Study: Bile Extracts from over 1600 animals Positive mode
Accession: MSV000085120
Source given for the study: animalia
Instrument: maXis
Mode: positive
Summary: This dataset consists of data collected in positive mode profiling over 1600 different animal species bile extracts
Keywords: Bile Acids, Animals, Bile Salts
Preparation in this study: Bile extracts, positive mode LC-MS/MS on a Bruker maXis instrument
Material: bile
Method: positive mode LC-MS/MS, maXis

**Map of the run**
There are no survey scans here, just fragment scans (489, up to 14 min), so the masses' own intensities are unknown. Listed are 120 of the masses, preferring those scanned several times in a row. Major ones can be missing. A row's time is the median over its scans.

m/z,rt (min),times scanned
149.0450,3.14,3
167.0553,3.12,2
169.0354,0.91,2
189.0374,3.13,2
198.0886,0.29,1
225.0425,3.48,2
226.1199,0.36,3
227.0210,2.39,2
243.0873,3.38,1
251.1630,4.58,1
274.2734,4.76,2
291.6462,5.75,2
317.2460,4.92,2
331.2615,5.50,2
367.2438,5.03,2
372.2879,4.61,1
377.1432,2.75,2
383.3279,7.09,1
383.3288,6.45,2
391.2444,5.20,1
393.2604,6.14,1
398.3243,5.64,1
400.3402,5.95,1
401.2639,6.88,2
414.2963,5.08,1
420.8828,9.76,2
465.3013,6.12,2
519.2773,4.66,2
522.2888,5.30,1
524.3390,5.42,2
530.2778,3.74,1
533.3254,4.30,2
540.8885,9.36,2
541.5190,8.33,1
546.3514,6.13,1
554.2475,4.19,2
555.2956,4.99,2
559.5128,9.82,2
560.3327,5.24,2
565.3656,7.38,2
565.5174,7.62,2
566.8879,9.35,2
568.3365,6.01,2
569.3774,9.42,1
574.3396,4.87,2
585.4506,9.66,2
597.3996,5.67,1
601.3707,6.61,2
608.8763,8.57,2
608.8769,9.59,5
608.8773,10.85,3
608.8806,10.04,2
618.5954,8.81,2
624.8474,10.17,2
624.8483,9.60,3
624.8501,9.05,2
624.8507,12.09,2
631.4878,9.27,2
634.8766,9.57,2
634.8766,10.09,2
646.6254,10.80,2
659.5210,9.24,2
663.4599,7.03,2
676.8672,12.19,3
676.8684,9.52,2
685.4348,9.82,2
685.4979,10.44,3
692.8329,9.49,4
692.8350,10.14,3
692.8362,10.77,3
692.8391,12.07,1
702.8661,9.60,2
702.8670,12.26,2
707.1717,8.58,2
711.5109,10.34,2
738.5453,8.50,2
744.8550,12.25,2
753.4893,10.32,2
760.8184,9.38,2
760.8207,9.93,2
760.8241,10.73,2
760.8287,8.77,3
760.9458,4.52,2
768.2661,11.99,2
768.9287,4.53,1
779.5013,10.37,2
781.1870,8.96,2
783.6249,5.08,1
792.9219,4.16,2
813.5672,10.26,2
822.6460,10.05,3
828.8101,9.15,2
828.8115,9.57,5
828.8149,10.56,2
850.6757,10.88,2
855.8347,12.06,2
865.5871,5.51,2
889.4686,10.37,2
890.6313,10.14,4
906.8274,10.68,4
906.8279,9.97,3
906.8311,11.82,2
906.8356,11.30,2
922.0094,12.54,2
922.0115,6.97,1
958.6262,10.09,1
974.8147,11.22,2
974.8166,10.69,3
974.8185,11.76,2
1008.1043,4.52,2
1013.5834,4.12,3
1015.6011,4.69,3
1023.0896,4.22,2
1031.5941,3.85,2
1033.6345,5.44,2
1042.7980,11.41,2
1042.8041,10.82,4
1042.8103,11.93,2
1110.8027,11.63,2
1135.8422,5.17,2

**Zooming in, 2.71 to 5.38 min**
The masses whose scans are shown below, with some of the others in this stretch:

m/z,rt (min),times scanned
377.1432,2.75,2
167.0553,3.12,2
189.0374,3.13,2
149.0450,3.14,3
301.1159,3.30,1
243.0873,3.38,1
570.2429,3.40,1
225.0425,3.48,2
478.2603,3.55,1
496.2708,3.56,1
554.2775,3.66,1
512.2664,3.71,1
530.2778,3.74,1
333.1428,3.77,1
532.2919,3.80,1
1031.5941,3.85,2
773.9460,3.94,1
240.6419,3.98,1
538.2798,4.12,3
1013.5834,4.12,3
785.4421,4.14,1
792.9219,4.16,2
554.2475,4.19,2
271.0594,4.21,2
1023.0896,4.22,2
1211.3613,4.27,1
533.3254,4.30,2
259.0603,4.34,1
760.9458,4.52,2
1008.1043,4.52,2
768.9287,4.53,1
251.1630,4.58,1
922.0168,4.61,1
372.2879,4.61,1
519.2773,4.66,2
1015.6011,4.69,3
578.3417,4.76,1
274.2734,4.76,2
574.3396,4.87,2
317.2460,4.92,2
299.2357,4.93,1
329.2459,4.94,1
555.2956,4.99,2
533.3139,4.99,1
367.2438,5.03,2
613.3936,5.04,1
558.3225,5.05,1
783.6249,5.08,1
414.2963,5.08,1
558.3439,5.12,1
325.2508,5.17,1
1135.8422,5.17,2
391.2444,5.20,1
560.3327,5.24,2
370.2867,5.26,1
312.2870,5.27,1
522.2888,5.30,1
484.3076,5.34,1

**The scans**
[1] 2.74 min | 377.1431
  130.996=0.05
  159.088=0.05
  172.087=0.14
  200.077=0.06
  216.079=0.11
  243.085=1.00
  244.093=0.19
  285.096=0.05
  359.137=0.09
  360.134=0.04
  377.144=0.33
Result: Riboflavin, Cc1cc2nc3c(=O)[nH]c(=O)nc-3n(CC(O)C(O)C(O)CO)c2cc1C; C17H20N4O6, [M+H]+. No standard was run. Confidence 0.92. Class: Pteridines and derivatives.
Ranked candidates for C17H20N4O6 [M+H]+: Riboflavin, Cc1cc2nc3c(=O)[nH]c(=O)nc-3n(CC(O)C(O)C(O)CO)c2cc1C: 92%; other: 8%
Peak formulas, by exact mass: 159.088 = C5H11N4O2+; 172.087 = C10H10N3+; 216.079 = C16H10N+; 244.093 = C9H14N3O5+; 285.096 = C14H13N4O3+ (*C(O)Cn1c2nc(=O)[nH]c(=O)c-2nc2cc(C)c(C)cc21); 359.137 = C17H19N4O5+ (loss of H2O); 377.144 = C17H21N4O6+ (precursor)

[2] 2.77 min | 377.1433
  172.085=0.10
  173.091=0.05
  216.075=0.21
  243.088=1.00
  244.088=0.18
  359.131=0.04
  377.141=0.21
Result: Riboflavin, Cc1cc2nc3c(=O)[nH]c(=O)nc-3n(CC(O)C(O)C(O)CO)c2cc1C; C17H20N4O6, [M+H]+. No standard was run. Confidence 0.92. Class: Pteridines and derivatives.
Ranked candidates for C17H20N4O6 [M+H]+: Riboflavin, Cc1cc2nc3c(=O)[nH]c(=O)nc-3n(CC(O)C(O)C(O)CO)c2cc1C: 92%; other: 8%
Peak formulas, by exact mass: 172.085 = C10H10N3+; 244.088 = C16H10N3+; 377.141 = C17H21N4O6+ (precursor)

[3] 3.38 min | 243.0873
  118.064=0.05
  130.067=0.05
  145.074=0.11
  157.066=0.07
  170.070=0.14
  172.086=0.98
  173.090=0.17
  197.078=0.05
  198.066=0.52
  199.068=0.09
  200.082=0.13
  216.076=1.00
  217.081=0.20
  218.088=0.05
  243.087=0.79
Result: Level 2: lumichrome | C12H10N4O2 | [M+H]+ | Cc1cc2nc3[nH]c(=O)[nH]c(=O)c3nc2cc1C. (Pteridines and derivatives).
Peak formulas, by exact mass: 118.064 = C8H8N+; 170.070 = C10H8N3+ (loss of C2H3NO2); 172.086 = C10H10N3+ (loss of C2HNO2); 198.066 = C11H8N3O+ (loss of CH3NO); 200.082 = C11H10N3O+ (loss of HNCO); 216.076 = C11H10N3O2+ (loss of HCN); 243.087 = C12H11N4O2+ (precursor)

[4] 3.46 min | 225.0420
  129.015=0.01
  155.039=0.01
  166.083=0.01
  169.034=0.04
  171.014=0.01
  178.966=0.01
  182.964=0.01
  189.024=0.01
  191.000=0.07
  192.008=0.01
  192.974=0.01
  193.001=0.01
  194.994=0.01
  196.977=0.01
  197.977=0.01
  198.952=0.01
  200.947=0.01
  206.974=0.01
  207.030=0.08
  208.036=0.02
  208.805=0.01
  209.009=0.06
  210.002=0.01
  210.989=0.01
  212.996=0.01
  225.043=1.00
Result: Ion formula probably C10H10ClN2O2+. Confidence 0.52.
Peak formulas, by exact mass: 191.000 = C9H4ClN2O+; 194.994 = C8H4ClN2O2+ (loss of C2H6); 207.030 = C10H8ClN2O+ (loss of H2O); 209.009 = C9H6ClN2O2+ (loss of CH4); 225.043 = C10H10ClN2O2+ (precursor)

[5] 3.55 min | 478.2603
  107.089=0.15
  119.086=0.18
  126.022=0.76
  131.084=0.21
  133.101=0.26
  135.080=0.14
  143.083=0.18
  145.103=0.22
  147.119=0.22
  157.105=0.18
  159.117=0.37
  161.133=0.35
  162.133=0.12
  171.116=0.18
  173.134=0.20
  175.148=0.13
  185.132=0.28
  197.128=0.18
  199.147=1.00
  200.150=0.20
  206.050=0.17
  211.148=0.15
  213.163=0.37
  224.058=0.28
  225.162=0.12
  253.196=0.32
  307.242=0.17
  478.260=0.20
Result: Composition C26H40NO5S+; not identified further. Confidence 0.93. Class: Steroids and steroid derivatives.
Peak formulas, by exact mass: 119.086 = C9H11+; 126.022 = C2H8NO3S+; 131.084 = C10H11+; 133.101 = C10H13+; 135.080 = C9H11O+; 145.103 = C8H17S+; 147.119 = C8H19S+; 157.105 = C9H17S+; 159.117 = C12H15+; 161.133 = C12H17+; 171.116 = C13H15+; 173.134 = C10H21S+; 175.148 = C13H19+; 185.132 = C14H17+; 199.147 = C15H19+; 206.050 = C7H12NO4S+; 211.148 = C16H19+; 213.163 = C16H21+; 224.058 = C7H14NO5S+; 225.162 = C17H21+; 478.260 = C26H40NO5S+ (precursor)

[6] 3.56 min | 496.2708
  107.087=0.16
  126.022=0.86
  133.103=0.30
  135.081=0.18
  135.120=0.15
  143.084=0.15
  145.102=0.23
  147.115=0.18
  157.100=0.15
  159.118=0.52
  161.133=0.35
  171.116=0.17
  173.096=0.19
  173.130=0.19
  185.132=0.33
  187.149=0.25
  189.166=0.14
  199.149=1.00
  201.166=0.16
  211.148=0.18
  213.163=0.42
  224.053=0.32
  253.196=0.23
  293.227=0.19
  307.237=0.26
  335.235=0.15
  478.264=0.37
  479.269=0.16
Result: Composition C26H42NO6S+; not identified further. Confidence 0.99. Class: Steroids and steroid derivatives.
Peak formulas, by exact mass: 107.087 = C8H11+; 126.022 = C2H8NO3S+; 133.103 = C10H13+; 135.081 = C9H11O+; 143.084 = C11H11+; 145.102 = C11H13+; 157.100 = C12H13+; 159.118 = C12H15+; 161.133 = C12H17+; 171.116 = C13H15+; 173.096 = C12H13O+; 185.132 = C14H17+; 187.149 = C14H19+; 189.166 = C11H25S+; 199.149 = C15H19+; 201.166 = C12H25S+; 211.148 = C16H19+; 213.163 = C16H21+; 335.235 = C24H31O+; 478.264 = C26H40NO5S+ (loss of H2O)

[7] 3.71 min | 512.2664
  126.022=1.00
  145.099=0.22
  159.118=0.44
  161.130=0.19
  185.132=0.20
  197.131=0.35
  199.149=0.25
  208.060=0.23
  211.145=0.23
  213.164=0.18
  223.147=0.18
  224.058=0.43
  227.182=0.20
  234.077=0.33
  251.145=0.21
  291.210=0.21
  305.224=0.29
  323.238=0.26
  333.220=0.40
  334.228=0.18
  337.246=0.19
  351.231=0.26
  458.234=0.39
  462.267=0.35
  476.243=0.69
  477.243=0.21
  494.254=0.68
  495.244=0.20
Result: Composition C26H42NO7S+; not identified further. Confidence 0.97. Class: Steroids and steroid derivatives.
Peak formulas, by exact mass: 126.022 = C2H8NO3S+; 185.132 = C14H17+; 197.131 = C15H17+; 199.149 = C15H19+; 208.060 = C10H10NO4+; 213.164 = C16H21+; 223.147 = C17H19+; 224.058 = C7H14NO5S+; 227.182 = C14H27S+; 305.224 = C23H29+; 333.220 = C24H29O+; 351.231 = C24H31O2+; 458.234 = C26H36NO4S+ (loss of 3 H2O); 476.243 = C26H38NO5S+ (loss of 2 H2O); 494.254 = C26H40NO6S+ (loss of H2O); 495.244 = C26H39O7S+ (loss of NH3)

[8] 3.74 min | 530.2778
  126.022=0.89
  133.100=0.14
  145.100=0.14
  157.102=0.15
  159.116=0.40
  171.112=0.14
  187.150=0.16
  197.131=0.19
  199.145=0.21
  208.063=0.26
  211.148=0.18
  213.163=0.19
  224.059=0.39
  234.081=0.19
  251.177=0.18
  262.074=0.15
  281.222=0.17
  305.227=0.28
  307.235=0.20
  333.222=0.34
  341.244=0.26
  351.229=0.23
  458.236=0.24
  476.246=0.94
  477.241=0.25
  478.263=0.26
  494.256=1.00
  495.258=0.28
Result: Composition C26H44NO8S+; not identified further. Confidence 1.00. Class: Steroids and steroid derivatives.
Ranked candidates for C26H43NO8S [M+H]+: CC(C=CC(=O)NCCS(=O)(=O)O)C1CCC2C3C(O)C(O)C4CC(O)CCC4(C)C3CC(O)C12C: 21%; CC(CC(O)C(=O)NCCS(=O)(=O)O)C1C=CC2C3C(O)CC4CC(O)CCC4(C)C3CC(O)C12C (in silico): 8%; other: 71%
Peak formulas, by exact mass: 126.022 = C2H8NO3S+; 133.100 = C10H13+; 145.100 = C11H13+; 157.102 = C12H13+; 159.116 = C12H15+; 197.131 = C15H17+; 208.063 = C7H14NO4S+; 211.148 = C16H19+; 213.163 = C16H21+; 224.059 = C7H14NO5S+; 234.081 = C9H16NO4S+; 251.177 = C19H23+; 262.074 = C10H16NO5S+; 341.244 = C23H33O2+; 351.229 = C24H31O2+; 458.236 = C26H36NO4S+; 476.246 = C26H38NO5S+ (loss of 3 H2O); 494.256 = C26H40NO6S+ (loss of 2 H2O)

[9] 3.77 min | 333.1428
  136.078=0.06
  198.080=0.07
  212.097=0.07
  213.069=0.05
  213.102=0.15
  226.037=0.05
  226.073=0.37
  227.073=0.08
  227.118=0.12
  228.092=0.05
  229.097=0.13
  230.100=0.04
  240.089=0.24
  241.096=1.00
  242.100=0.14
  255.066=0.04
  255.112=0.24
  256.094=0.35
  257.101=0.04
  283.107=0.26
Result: Ion C17H21N2O5+, likely [M+H]+ of C17H20N2O5; structure open. Confidence 0.91.
Peak formulas, by exact mass: 213.102 = C13H13N2O+; 227.118 = C14H15N2O+; 229.097 = C13H13N2O2+; 241.096 = C14H13N2O2+ (loss of C3H8O3); 255.066 = C15H11O4+; 255.112 = C15H15N2O2+ (loss of C2H6O3); 283.107 = C16H15N2O3+

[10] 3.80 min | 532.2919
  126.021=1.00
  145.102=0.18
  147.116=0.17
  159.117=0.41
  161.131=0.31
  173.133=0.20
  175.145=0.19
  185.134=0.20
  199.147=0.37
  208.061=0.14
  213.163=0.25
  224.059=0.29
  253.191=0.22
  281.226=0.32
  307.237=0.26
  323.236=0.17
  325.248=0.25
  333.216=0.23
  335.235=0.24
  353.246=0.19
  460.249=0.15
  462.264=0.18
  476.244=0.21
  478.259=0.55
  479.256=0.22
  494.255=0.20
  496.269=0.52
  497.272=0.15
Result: Ion C26H46NO8S+, likely [M+H]+ of C26H45NO8S; structure open. Confidence 0.98. Class: Steroids and steroid derivatives.
Ranked candidates for C26H45NO8S [M+H]+: CC(CC(O)C(=O)NCCS(=O)(=O)O)C1CCC2C3C(O)C(O)C4CC(O)CCC4(C)C3CCC12C (in silico): 19%; CC(CC(O)C(=O)NCCS(=O)(=O)O)C1CC(O)C2C3C(O)CC4CC(O)CCC4(C)C3CCC12C: 7%; other: 74%
Peak formulas, by exact mass: 126.021 = C2H8NO3S+; 145.102 = C11H13+; 147.116 = C11H15+; 159.117 = C12H15+; 161.131 = C12H17+; 173.133 = C13H17+; 185.134 = C14H17+; 199.147 = C15H19+; 208.061 = C10H10NO4+; 213.163 = C16H21+; 224.059 = C7H14NO5S+; 281.226 = C21H29+; 323.236 = C23H31O+; 335.235 = C24H31O+; 353.246 = C24H33O2+; 460.249 = C26H38NO4S+; 496.269 = C26H42NO6S+ (loss of 2 H2O)

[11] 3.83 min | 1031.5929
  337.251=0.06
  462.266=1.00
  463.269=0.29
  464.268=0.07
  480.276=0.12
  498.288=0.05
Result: Composition C52H91N2O14S2+; not identified further. Confidence 1.00. Class: Steroids and steroid derivatives.

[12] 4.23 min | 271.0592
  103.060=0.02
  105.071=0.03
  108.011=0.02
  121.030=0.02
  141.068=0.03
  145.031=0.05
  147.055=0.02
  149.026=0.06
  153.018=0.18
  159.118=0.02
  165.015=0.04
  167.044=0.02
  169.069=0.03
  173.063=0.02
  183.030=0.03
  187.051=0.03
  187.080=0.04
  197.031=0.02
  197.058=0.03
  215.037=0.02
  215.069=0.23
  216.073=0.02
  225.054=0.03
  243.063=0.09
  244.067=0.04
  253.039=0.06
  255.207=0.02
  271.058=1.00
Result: Composition C15H11O5+; not identified further. Confidence 1.00.
Peak formulas, by exact mass: 121.030 = C7H5O2+; 141.068 = C11H9+; 153.018 = C7H5O4+; 183.030 = C8H7O5+ (loss of C7H4); 197.058 = C13H9O2+ (loss of C2H2O3); 215.069 = C13H11O3+ (loss of C2O2); 225.054 = C14H9O3+ (loss of CH2O2); 243.063 = C14H11O4+ (loss of CO); 271.058 = C15H11O5+ (precursor)

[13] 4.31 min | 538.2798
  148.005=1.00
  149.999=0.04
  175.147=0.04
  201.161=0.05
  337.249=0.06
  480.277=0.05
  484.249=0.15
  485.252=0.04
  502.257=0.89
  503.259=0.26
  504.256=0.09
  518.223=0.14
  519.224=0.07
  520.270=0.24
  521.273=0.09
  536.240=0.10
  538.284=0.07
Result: Composition C26H45NNaO7S+; not identified further. Confidence 1.00. Class: Steroids and steroid derivatives.
Peak formulas, by exact mass: 148.005 = C2H7NNaO3S+; 520.270 = C26H43NNaO6S+ (loss of H2O); 538.284 = C26H45NNaO7S+ (precursor)

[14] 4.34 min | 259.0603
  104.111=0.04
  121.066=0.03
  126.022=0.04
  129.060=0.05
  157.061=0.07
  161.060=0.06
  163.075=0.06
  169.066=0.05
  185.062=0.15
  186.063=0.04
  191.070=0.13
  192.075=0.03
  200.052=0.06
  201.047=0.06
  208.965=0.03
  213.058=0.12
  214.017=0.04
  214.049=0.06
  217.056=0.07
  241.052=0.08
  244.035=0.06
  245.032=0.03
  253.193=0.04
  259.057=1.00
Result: Ion C14H11O5+, likely [M+H]+ of C14H10O5; structure open.

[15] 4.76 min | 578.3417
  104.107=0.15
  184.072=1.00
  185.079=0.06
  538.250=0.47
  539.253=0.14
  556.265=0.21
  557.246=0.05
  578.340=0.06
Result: Composition C26H54NNaO9P+; not identified further. Confidence 0.95. Class: Glycerophospholipids. This ion alone may not settle the call.
Peak formulas, by exact mass: 104.107 = C5H14NO+; 185.079 = C7H14NaO4+; 578.340 = C26H54NNaO9P+ (precursor)

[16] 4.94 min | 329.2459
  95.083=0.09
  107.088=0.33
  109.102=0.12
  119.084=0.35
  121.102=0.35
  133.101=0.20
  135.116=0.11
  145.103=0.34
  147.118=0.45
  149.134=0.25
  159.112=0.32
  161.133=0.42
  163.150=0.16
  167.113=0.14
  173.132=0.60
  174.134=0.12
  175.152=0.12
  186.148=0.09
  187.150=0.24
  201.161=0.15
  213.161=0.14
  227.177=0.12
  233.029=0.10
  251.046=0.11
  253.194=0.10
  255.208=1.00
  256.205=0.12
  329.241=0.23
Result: Composition C22H33O2+; not identified further. Confidence 1.00. Class: Steroids and steroid derivatives.
Peak formulas, by exact mass: 109.102 = C8H13+; 119.084 = C9H11+; 121.102 = C9H13+; 133.101 = C10H13+; 135.116 = C10H15+; 149.134 = C11H17+; 161.133 = C12H17+; 173.132 = C13H17+; 187.150 = C14H19+; 227.177 = C17H23+; 253.194 = C19H25+ (loss of C3H8O2); 255.208 = C19H27+ (loss of C3H6O2)

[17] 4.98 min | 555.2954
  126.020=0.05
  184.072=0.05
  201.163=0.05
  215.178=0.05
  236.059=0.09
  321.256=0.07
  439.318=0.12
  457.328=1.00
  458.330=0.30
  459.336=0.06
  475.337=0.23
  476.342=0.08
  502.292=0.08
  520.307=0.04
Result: Ion C27H48NaO8S+, likely [M+Na]+ of C27H48O8S; structure open. Confidence 0.93. Class: Steroids and steroid derivatives.
Ranked candidates for C27H48O8S [M+Na]+: CC(CO)C(CCC(C)C1CCC2C3C(O)CC4CC(O)CCC4(C)C3CC(O)C12C)OS(=O)(=O)O (in silico): 7%; CC(CCCC(CO)CO)C1CCC2C3C(O)CC4CC(OS(=O)(=O)O)CCC4(C)C3CC(O)C12C: 3%; other: 90%
Peak formulas, by exact mass: 439.318 = C24H48NaO3S+; 457.328 = C27H46NaO4+ (loss of H2O4S); 475.337 = C27H48NaO5+ (loss of SO3)

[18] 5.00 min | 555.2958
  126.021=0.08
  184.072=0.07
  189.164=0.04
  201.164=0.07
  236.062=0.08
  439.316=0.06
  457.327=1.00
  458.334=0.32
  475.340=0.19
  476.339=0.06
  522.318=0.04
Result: Ion C27H48NaO8S+, likely [M+Na]+ of C27H48O8S; structure open. Confidence 0.92. Class: Steroids and steroid derivatives.
Ranked candidates for C27H48O8S [M+Na]+: CC(CO)C(CCC(C)C1CCC2C3C(O)CC4CC(O)CCC4(C)C3CC(O)C12C)OS(=O)(=O)O (in silico): 7%; CC(CCCC(CO)CO)C1CCC2C3C(O)CC4CC(OS(=O)(=O)O)CCC4(C)C3CC(O)C12C: 3%; other: 90%
Peak formulas, by exact mass: 189.164 = C14H21+; 201.164 = C15H21+; 457.327 = C27H46NaO4+ (loss of H2O4S); 475.340 = C27H48NaO5+ (loss of SO3)

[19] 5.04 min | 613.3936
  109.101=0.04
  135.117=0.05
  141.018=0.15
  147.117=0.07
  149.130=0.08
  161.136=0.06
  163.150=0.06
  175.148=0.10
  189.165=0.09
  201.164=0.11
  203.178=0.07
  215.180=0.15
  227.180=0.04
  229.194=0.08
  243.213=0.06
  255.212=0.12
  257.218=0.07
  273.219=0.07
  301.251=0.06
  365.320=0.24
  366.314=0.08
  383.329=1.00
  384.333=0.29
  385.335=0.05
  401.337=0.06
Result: Ion C33H57O10+, likely [M+H]+ of C33H56O10; structure open. Confidence 0.96. Class: Steroids and steroid derivatives.
Peak formulas, by exact mass: 109.101 = C8H13+; 135.117 = C10H15+; 141.018 = C6H5O4+; 147.117 = C11H15+; 163.150 = C12H19+; 175.148 = C13H19+; 189.165 = C14H21+; 201.164 = C15H21+; 203.178 = C15H23+; 215.180 = C16H23+; 227.180 = C17H23+; 229.194 = C17H25+; 255.212 = C19H27+; 273.219 = C19H29O+; 301.251 = C21H33O+; 383.329 = C27H43O+; 401.337 = C27H45O2+

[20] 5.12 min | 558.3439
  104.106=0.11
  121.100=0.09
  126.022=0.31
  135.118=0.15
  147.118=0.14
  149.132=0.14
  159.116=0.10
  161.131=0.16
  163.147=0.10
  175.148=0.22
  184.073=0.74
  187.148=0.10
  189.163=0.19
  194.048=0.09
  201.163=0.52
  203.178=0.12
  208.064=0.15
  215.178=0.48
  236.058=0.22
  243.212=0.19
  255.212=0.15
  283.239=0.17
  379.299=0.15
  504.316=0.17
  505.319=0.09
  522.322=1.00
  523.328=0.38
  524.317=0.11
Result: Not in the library, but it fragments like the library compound (CC(CCC(O)C(C)C(=O)O)C1CCC2C3C(O)CC4CC(O)CCC4(C)C3CCC12C) offset by +107.0041 = +C2H5NO2S. 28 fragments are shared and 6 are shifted. So [M+H]+ of C29H51NO7S. The link is tentative.
Peak formulas, by exact mass: 121.100 = C9H13+; 135.118 = C10H15+; 147.118 = C11H15+; 149.132 = C11H17+; 159.116 = C12H15+; 161.131 = C12H17+; 163.147 = C12H19+; 175.148 = C13H19+; 187.148 = C14H19+; 189.163 = C14H21+; 201.163 = C15H21+; 203.178 = C15H23+; 215.178 = C16H23+; 283.239 = C21H31+; 504.316 = C29H46NO4S+ (loss of 3 H2O); 505.319 = C26H49O7S+ (loss of C3H3N); 522.322 = C29H48NO5S+ (loss of 2 H2O)

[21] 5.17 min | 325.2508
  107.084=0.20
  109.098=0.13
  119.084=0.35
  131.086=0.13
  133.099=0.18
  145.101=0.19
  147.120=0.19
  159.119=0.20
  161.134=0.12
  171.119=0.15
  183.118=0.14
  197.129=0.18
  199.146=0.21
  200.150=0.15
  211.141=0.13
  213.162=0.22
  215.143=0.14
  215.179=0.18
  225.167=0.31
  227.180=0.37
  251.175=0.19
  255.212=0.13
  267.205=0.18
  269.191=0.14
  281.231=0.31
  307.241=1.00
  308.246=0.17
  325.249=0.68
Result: Ion formula probably C23H33O+.

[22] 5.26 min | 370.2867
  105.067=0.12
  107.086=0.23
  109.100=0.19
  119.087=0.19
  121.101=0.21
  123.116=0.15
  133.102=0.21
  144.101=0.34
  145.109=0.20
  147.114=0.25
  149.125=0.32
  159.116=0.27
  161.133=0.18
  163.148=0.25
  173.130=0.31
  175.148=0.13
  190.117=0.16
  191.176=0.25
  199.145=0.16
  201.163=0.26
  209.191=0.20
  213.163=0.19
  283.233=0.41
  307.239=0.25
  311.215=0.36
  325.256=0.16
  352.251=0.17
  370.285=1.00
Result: Mass differences fit C3H9N to 311.215. Fragments with one fitting formula: 161.133 C12H17+, 133.102 C10H13+, 121.101 C9H13+, 107.086 C8H11+. No formula scored well. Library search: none.

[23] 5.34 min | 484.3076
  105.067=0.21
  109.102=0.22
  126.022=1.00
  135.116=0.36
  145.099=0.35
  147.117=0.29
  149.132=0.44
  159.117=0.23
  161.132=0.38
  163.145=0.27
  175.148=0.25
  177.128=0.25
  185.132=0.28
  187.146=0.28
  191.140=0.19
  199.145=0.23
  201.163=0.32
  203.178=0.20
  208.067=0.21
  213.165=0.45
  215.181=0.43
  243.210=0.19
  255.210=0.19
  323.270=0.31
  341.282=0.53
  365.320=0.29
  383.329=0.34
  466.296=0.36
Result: C26H45NO5S, [M+H]+: Taurolithocholic acid or an isomer (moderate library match). CC(CCC(=O)NCCS(=O)(=O)O)C1CCC2C3CCC4CC(O)CCC4(C)C3CCC12C Ambiguous: CC(CCC(=O)NCCS(=O)(=O)O)C1CCC2C3CCC4CCCCC4(C)C3CC(O)C12C fits too. Belongs to Lipids and lipid-like molecules / Steroids and steroid derivatives.
Peak formulas, by exact mass: 126.022 = C2H8NO3S+; 135.116 = C10H15+; 147.117 = C11H15+; 149.132 = C11H17+; 159.117 = C12H15+; 161.132 = C12H17+; 175.148 = C13H19+; 177.128 = C12H17O+; 201.163 = C15H21+; 203.178 = C15H23+; 323.270 = C24H35+; 341.282 = C24H37O+; 466.296 = C26H44NO4S+ (loss of H2O)

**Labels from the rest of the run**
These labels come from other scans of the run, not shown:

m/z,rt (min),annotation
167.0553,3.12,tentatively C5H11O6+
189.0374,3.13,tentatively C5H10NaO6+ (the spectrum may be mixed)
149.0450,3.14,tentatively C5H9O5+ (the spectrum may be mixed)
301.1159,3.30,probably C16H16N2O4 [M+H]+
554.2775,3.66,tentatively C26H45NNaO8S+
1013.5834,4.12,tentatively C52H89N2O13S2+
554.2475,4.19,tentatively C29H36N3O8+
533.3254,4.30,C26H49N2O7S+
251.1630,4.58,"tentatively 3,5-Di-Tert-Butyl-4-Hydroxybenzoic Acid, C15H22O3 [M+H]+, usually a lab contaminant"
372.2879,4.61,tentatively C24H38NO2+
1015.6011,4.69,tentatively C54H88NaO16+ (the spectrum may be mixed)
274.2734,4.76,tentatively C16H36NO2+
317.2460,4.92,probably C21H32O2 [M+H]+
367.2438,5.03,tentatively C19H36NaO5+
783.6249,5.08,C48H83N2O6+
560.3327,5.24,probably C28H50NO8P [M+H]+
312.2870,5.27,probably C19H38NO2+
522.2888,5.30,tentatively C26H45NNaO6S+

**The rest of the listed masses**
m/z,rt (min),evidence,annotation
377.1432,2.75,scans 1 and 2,"Riboflavin, C17H20N4O6 [M+H]+"
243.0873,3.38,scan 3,"putatively lumichrome, C12H10N4O2 [M+H]+"
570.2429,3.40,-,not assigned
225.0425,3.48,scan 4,tentatively C10H10ClN2O2+
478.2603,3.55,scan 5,C26H40NO5S+
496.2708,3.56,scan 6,C26H42NO6S+
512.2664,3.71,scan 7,C26H42NO7S+
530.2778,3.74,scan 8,C26H44NO8S+
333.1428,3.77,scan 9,probably C17H20N2O5 [M+H]+
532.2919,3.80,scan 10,probably C26H45NO8S [M+H]+
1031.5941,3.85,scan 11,C52H91N2O14S2+
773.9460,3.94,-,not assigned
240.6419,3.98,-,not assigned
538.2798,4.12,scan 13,C26H45NNaO7S+
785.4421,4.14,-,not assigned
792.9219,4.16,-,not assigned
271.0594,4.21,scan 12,C15H11O5+
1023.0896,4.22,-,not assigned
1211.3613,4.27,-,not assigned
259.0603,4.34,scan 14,probably C14H10O5 [M+H]+
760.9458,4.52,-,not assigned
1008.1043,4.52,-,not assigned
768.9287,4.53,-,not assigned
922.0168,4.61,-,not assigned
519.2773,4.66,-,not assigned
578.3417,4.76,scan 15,probably C26H54NNaO9P+
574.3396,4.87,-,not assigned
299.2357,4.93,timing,probably [M+H-H2O]+ of the molecule that gives 317.2460 (C21H32O2)
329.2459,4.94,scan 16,C22H33O2+
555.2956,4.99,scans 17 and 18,probably C27H48O8S [M+Na]+
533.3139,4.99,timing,probably [M+H]+ of the molecule that gives 555.2956 (C27H48O8S)
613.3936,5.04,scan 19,probably C33H56O10 [M+H]+
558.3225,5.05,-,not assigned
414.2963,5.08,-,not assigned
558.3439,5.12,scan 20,probably C29H51NO7S [M+H]+
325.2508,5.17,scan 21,tentatively C23H33O+
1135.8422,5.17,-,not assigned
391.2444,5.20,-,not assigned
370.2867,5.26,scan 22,not assigned
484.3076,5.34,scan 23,"tentatively Taurolithocholic acid or an isomer, C26H45NO5S [M+H]+"

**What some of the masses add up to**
- At 4.92 min, 2 masses probably come from one molecule, C21H32O2: 317.2460 [M+H]+ and 299.2357 [M+H-H2O]+.
- At 4.99 min, 2 masses probably come from one molecule, C27H48O8S: 555.2956 [M+Na]+ and 533.3139 [M+H]+.